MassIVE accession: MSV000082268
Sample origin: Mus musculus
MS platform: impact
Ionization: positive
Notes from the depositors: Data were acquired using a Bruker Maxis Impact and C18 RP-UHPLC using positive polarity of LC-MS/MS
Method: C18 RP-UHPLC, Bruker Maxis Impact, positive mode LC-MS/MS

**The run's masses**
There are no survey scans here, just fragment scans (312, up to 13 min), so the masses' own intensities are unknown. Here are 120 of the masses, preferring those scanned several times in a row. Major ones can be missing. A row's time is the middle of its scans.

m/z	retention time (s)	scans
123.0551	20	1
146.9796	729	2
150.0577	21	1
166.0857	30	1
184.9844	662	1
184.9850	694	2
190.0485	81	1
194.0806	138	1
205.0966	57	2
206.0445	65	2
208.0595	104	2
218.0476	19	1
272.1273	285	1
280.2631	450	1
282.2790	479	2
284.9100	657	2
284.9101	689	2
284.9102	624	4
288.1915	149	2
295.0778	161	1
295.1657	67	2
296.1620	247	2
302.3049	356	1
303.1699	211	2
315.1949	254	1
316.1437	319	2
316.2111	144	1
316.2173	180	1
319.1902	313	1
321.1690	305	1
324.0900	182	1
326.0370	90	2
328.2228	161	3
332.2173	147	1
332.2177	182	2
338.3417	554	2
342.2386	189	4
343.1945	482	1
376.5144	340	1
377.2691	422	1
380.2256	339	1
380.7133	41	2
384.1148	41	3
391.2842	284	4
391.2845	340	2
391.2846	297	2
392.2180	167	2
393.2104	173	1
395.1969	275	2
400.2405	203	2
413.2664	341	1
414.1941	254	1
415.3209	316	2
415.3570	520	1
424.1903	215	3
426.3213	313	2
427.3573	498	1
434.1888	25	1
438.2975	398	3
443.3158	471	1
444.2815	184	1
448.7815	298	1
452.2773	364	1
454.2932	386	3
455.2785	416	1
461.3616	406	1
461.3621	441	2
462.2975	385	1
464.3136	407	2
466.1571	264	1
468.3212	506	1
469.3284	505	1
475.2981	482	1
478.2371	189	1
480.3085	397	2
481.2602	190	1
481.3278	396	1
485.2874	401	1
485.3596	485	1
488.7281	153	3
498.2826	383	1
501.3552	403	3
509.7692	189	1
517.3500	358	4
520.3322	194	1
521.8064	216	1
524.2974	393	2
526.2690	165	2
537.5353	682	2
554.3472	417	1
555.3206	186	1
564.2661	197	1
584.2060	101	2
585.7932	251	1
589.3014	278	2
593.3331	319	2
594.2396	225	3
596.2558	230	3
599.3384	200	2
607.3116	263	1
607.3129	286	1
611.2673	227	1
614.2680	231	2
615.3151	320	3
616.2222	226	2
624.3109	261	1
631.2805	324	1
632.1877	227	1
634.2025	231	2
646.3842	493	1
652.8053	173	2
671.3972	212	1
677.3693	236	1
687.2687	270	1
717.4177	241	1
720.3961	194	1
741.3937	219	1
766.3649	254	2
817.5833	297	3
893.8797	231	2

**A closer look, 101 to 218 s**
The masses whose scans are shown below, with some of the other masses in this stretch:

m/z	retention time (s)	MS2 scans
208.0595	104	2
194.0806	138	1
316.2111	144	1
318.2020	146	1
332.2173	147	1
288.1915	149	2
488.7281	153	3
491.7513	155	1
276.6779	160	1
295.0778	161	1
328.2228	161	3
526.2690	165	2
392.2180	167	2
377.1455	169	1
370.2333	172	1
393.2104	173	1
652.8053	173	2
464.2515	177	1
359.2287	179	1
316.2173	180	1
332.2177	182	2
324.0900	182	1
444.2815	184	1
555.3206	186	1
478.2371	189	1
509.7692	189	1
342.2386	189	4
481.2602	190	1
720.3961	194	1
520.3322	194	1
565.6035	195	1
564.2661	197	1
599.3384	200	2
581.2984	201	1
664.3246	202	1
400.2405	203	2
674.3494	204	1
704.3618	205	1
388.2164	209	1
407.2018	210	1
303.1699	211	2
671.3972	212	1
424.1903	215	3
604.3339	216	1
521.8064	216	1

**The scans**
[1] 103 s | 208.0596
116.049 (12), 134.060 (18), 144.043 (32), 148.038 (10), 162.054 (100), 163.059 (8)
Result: Mass differences fit CH2O2 to 162.054, CH2O2 + H2O to 144.043, C2H2O3 to 134.060. Small ions: 116.049 C8H6N+.

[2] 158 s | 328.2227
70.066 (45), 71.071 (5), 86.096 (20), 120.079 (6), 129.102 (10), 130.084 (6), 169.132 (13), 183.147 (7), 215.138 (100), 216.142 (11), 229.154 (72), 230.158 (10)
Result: Tentatively CCC(C)C(NC(=O)C1CCCN1C(=O)C(N)C(C)C)C(=O)O or a related isomer (C16H29N3O4, [M+H]+).
Possible structures for C16H29N3O4 [M+H]+ (probability): CCC(C)C(NC(=O)C1CCCN1C(=O)C(N)C(C)C)C(=O)O, p=32%; Diprotin B, CC(C)CC(NC(=O)C1CCCN1C(=O)C(N)C(C)C)C(=O)O, p=21%; Ile-Pro-Val, CCC(C)C(N)C(=O)N1CCCC1C(=O)NC(C(=O)O)C(C)C, p=4%; none of these, p=43%
Peak assignments: 229.154 C11H21N2O3+; 215.138 C10H19N2O3+; 129.102 C6H13N2O+; 86.096 C5H12N+

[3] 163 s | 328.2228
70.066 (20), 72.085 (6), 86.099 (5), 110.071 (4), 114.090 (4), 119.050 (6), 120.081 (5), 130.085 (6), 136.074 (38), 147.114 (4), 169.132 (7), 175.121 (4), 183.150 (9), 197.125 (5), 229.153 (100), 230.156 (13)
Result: C16H30N3O4+; most likely C16H29N3O4 as [M+H]+. No structure assigned. This scan alone may not settle the call.
Possible structures for C16H29N3O4 [M+H]+ (probability): Leu-Pro-Val, CC(C)CC(N)C(=O)N1CCCC1C(=O)NC(C(=O)O)C(C)C, p=25%; Ile-Pro-Val, CCC(C)C(N)C(=O)N1CCCC1C(=O)NC(C(=O)O)C(C)C, p=20%; none of these, p=55%
Peak assignments: 229.153 C11H21N2O3+; 183.150 C10H19N2O+; 136.074 C8H10NO+; 130.085 C6H12NO2+; 120.081 C8H10N+; 114.090 C6H12NO+; 110.071 C5H8N3+

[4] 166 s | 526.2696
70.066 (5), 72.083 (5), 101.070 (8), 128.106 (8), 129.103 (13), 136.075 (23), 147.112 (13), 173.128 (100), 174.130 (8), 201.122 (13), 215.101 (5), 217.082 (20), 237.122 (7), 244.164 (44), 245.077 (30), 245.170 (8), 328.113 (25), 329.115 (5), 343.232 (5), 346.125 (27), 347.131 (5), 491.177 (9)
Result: Small ions: 147.112 C6H15N2O2+, 136.075 C8H10NO+, 129.103 C6H13N2O+, 128.106 C7H14NO+, 101.070 C4H9N2O+.

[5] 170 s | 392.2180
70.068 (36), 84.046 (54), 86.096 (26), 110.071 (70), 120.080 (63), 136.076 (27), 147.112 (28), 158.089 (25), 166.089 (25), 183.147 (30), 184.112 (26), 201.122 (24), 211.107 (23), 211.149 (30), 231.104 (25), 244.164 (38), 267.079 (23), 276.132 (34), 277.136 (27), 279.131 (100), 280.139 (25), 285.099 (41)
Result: Best ion formula, uncertain: C20H30N3O5+.

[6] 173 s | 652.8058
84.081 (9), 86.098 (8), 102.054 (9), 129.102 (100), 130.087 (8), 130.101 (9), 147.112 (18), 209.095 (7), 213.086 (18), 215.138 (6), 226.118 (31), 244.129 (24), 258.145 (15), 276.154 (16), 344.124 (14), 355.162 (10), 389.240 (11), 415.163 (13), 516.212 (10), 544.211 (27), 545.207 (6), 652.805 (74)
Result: Small ions: 147.112 C6H15N2O2+, 102.054 C4H8NO2+, 84.081 C5H10N+.

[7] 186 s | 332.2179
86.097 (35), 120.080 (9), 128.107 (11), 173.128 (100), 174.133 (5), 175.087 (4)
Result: C15H30N3O5+; most likely C15H29N3O5 as [M+H]+. No structure assigned. This scan alone may not settle the call.
Possible structures for C15H29N3O5 [M+H]+ (probability): Ile-Ser-Ile, CCC(C)C(N)C(=O)NC(CO)C(=O)NC(C(=O)O)C(C)CC, p=10%; Leu-Ser-Leu, CC(C)CC(N)C(=O)NC(CO)C(=O)NC(CC(C)C)C(=O)O, p=5%; Ile-Ser-Leu, CCC(C)C(N)C(=O)NC(CO)C(=O)NC(CC(C)C)C(=O)O, p=4%; Leu-Ser-Ile, CCC(C)C(NC(=O)C(CO)NC(=O)C(N)CC(C)C)C(=O)O, p=4%; none of these, p=77%
Peak assignments: 175.087 C10H11N2O+; 173.128 C8H17N2O2+; 128.107 C7H14NO+; 120.080 C8H10N+; 86.097 C5H12N+

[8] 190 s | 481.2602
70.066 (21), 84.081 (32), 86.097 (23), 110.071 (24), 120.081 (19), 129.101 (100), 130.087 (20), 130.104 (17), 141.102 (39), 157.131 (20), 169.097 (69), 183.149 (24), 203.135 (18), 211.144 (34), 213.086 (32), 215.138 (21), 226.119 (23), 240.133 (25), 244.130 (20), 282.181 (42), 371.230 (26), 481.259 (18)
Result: Small ions: 169.097 C8H13N2O2+, 141.102 C7H13N2O+, 110.071 C5H8N3+, 84.081 C5H10N+.

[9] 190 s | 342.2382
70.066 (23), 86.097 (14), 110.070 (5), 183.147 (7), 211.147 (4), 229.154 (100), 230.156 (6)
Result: C17H32N3O4+; most likely C17H31N3O4 as [M+H]+. No structure assigned. This scan alone may not settle the call.
Possible structures for C17H31N3O4 [M+H]+ (probability): diprotin A, CCC(C)C(N)C(=O)N1CCCC1C(=O)NC(C(=O)O)C(C)CC, p=18%; Leu-Pro-Ile, CCC(C)C(NC(=O)C1CCCN1C(=O)C(N)CC(C)C)C(=O)O, p=6%; Ile-Pro-Leu, CCC(C)C(N)C(=O)N1CCCC1C(=O)NC(CC(C)C)C(=O)O, p=5%; Leu-Pro-Leu, CC(C)CC(N)C(=O)N1CCCC1C(=O)NC(CC(C)C)C(=O)O, p=3%; none of these, p=68%
Peak assignments: 229.154 C11H21N2O3+; 211.147 C16H19+; 110.070 C5H8N3+; 86.097 C5H12N+; 70.066 C4H8N+

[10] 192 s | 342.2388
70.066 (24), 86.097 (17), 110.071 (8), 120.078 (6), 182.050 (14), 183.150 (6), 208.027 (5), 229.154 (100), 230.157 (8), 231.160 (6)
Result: C17H32N3O4+; most likely C17H31N3O4 as [M+H]+. No structure assigned. This scan alone may not settle the call.
Possible structures for C17H31N3O4 [M+H]+ (probability): diprotin A, CCC(C)C(N)C(=O)N1CCCC1C(=O)NC(C(=O)O)C(C)CC, p=18%; Leu-Pro-Ile, CCC(C)C(NC(=O)C1CCCN1C(=O)C(N)CC(C)C)C(=O)O, p=6%; Ile-Pro-Leu, CCC(C)C(N)C(=O)N1CCCC1C(=O)NC(CC(C)C)C(=O)O, p=5%; Leu-Pro-Leu, CC(C)CC(N)C(=O)N1CCCC1C(=O)NC(CC(C)C)C(=O)O, p=3%; none of these, p=68%
Peak assignments: 229.154 C11H21N2O3+; 110.071 C5H8N3+; 86.097 C5H12N+

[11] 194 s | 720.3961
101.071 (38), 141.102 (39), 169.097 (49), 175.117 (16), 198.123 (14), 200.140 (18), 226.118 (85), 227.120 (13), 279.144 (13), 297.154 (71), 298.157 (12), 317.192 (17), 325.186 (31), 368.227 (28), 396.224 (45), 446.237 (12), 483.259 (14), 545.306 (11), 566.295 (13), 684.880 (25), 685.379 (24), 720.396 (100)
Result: Small ions: 169.097 C8H13N2O2+, 141.102 C7H13N2O+, 101.071 C4H9N2O+.

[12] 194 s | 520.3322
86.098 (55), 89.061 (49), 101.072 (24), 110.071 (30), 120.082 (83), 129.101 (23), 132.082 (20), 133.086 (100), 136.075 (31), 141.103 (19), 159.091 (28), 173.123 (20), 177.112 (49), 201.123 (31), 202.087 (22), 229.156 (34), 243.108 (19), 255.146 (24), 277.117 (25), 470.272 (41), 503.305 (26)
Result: Best ion formula, uncertain: C22H50NO12+. This scan alone may not settle the call.

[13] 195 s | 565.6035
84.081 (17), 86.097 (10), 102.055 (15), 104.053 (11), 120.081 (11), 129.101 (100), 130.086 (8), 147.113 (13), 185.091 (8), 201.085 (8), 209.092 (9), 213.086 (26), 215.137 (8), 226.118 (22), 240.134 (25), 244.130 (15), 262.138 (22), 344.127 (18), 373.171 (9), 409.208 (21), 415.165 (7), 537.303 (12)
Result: Small ions: 130.086 C6H12NO2+, 120.081 C8H10N+, 86.097 C5H12N+, 84.081 C5H10N+.

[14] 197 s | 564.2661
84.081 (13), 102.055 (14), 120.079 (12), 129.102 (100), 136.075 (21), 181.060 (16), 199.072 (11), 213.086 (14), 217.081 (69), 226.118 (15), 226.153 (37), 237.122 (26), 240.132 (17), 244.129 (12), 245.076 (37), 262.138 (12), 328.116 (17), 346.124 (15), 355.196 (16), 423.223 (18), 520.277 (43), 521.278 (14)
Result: Small ions: 136.075 C8H10NO+, 129.102 C6H13N2O+, 102.055 C4H8NO2+, 84.081 C5H10N+.

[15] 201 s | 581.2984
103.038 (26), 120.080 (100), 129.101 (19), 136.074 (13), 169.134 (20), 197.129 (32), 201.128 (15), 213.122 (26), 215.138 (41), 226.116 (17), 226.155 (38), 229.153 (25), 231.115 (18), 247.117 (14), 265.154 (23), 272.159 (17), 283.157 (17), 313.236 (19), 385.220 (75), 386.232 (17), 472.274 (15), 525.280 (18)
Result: Small ions: 120.080 C8H10N+, 103.038 C4H7O3+.

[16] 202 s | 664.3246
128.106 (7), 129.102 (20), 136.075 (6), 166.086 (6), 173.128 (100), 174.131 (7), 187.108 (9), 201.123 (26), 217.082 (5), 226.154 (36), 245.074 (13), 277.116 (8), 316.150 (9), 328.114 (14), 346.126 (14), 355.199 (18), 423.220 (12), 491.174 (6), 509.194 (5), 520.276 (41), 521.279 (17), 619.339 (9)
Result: Small ions: 136.075 C8H10NO+, 129.102 C6H13N2O+.

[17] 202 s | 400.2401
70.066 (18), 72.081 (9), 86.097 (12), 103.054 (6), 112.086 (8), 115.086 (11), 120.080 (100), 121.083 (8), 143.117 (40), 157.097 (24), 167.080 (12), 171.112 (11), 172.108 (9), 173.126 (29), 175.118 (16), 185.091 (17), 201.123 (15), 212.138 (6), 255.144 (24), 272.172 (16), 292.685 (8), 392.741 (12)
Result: Small ions: 172.108 C7H14N3O2+, 171.112 C8H15N2O2+, 157.097 C7H13N2O2+, 143.117 C7H15N2O+, 120.080 C8H10N+, 115.086 C5H11N2O+, 112.086 C5H10N3+, 103.054 C8H7+.

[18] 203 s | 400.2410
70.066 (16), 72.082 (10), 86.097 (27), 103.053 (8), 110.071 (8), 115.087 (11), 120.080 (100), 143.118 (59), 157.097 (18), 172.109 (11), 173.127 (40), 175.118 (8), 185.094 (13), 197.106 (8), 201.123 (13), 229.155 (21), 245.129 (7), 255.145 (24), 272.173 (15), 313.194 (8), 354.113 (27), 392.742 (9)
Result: Small ions: 157.097 C7H13N2O2+, 143.118 C7H15N2O+, 120.080 C8H10N+, 115.087 C5H11N2O+, 110.071 C5H8N3+, 103.053 C8H7+, 86.097 C5H12N+.

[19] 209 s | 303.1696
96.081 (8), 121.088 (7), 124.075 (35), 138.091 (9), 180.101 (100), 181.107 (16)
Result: Best ion formula, uncertain: C17H23N2O3+.
Peak assignments: 180.101 C10H14NO2+; 138.091 C8H12NO+; 124.075 C7H10NO+; 96.081 C6H10N+

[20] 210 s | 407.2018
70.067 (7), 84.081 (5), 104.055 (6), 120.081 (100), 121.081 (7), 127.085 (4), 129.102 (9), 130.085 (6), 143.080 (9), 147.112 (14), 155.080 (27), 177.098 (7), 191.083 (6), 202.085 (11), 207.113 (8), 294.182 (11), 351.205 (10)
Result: Small ions: 147.112 C6H15N2O2+, 129.102 C6H13N2O+, 120.081 C8H10N+.

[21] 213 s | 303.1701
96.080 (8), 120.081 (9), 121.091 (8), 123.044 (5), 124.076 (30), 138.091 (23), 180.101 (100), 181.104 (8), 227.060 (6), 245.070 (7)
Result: Best ion formula, uncertain: C17H23N2O3+.
Peak assignments: 180.101 C10H14NO2+; 138.091 C8H12NO+; 124.076 C7H10NO+; 123.044 C7H7O2+; 120.081 C8H10N+; 96.080 C6H10N+

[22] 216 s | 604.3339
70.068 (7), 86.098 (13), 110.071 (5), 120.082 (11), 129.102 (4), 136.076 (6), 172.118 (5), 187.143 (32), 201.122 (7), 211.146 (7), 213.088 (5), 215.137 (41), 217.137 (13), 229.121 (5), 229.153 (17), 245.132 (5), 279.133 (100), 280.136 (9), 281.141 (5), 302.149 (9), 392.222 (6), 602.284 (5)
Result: Best ion formula, uncertain: C30H46N5O8+.
Peak assignments: 392.222 C25H30NO3+; 302.149 C16H20N3O3+; 279.133 C14H19N2O4+; 245.132 C19H17+; 201.122 C9H17N2O3+; 172.118 C6H14N5O+; 136.076 C8H10NO+; 129.102 C6H13N2O+; 110.071 C5H8N3+

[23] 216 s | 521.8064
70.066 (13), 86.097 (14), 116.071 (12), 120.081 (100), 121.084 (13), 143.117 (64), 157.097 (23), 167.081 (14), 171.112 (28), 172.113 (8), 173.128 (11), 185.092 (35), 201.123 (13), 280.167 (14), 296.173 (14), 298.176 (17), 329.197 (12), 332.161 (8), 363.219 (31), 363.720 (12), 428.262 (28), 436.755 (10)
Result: Small ions: 171.112 C8H15N2O2+, 167.081 C8H11N2O2+, 157.097 C7H13N2O2+, 120.081 C8H10N+, 116.071 C5H10NO2+.

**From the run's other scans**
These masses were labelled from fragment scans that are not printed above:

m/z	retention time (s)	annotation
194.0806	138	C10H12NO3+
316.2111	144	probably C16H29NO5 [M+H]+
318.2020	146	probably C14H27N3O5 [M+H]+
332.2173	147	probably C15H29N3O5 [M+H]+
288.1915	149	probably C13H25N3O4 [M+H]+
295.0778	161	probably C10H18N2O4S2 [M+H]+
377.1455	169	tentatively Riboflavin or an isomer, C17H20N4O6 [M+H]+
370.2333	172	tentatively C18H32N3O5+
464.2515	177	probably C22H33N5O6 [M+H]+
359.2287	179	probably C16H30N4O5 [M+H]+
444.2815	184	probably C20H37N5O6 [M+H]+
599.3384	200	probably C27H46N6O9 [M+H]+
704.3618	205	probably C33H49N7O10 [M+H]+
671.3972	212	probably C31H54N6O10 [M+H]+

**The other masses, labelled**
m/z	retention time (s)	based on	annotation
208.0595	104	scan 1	not assigned
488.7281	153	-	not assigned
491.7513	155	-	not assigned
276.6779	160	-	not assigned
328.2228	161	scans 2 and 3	tentatively CCC(C)C(NC(=O)C1CCCN1C(=O)C(N)C(C)C)C(=O)O or an isomer, C16H29N3O4 [M+H]+
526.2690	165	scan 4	not assigned
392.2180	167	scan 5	tentatively C20H30N3O5+
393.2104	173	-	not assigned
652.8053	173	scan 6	not assigned
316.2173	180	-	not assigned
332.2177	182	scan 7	probably C15H29N3O5 [M+H]+
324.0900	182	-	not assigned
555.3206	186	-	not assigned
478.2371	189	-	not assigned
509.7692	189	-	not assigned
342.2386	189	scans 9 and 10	probably C17H31N3O4 [M+H]+
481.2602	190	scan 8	not assigned
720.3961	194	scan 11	not assigned
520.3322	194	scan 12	tentatively C22H50NO12+
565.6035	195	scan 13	not assigned
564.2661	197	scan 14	not assigned
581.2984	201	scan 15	not assigned
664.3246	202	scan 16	not assigned
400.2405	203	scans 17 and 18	not assigned
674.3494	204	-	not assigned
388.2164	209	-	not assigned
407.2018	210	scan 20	not assigned
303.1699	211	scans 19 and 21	tentatively C17H23N2O3+
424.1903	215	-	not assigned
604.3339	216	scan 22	tentatively C30H46N5O8+
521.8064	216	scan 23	not assigned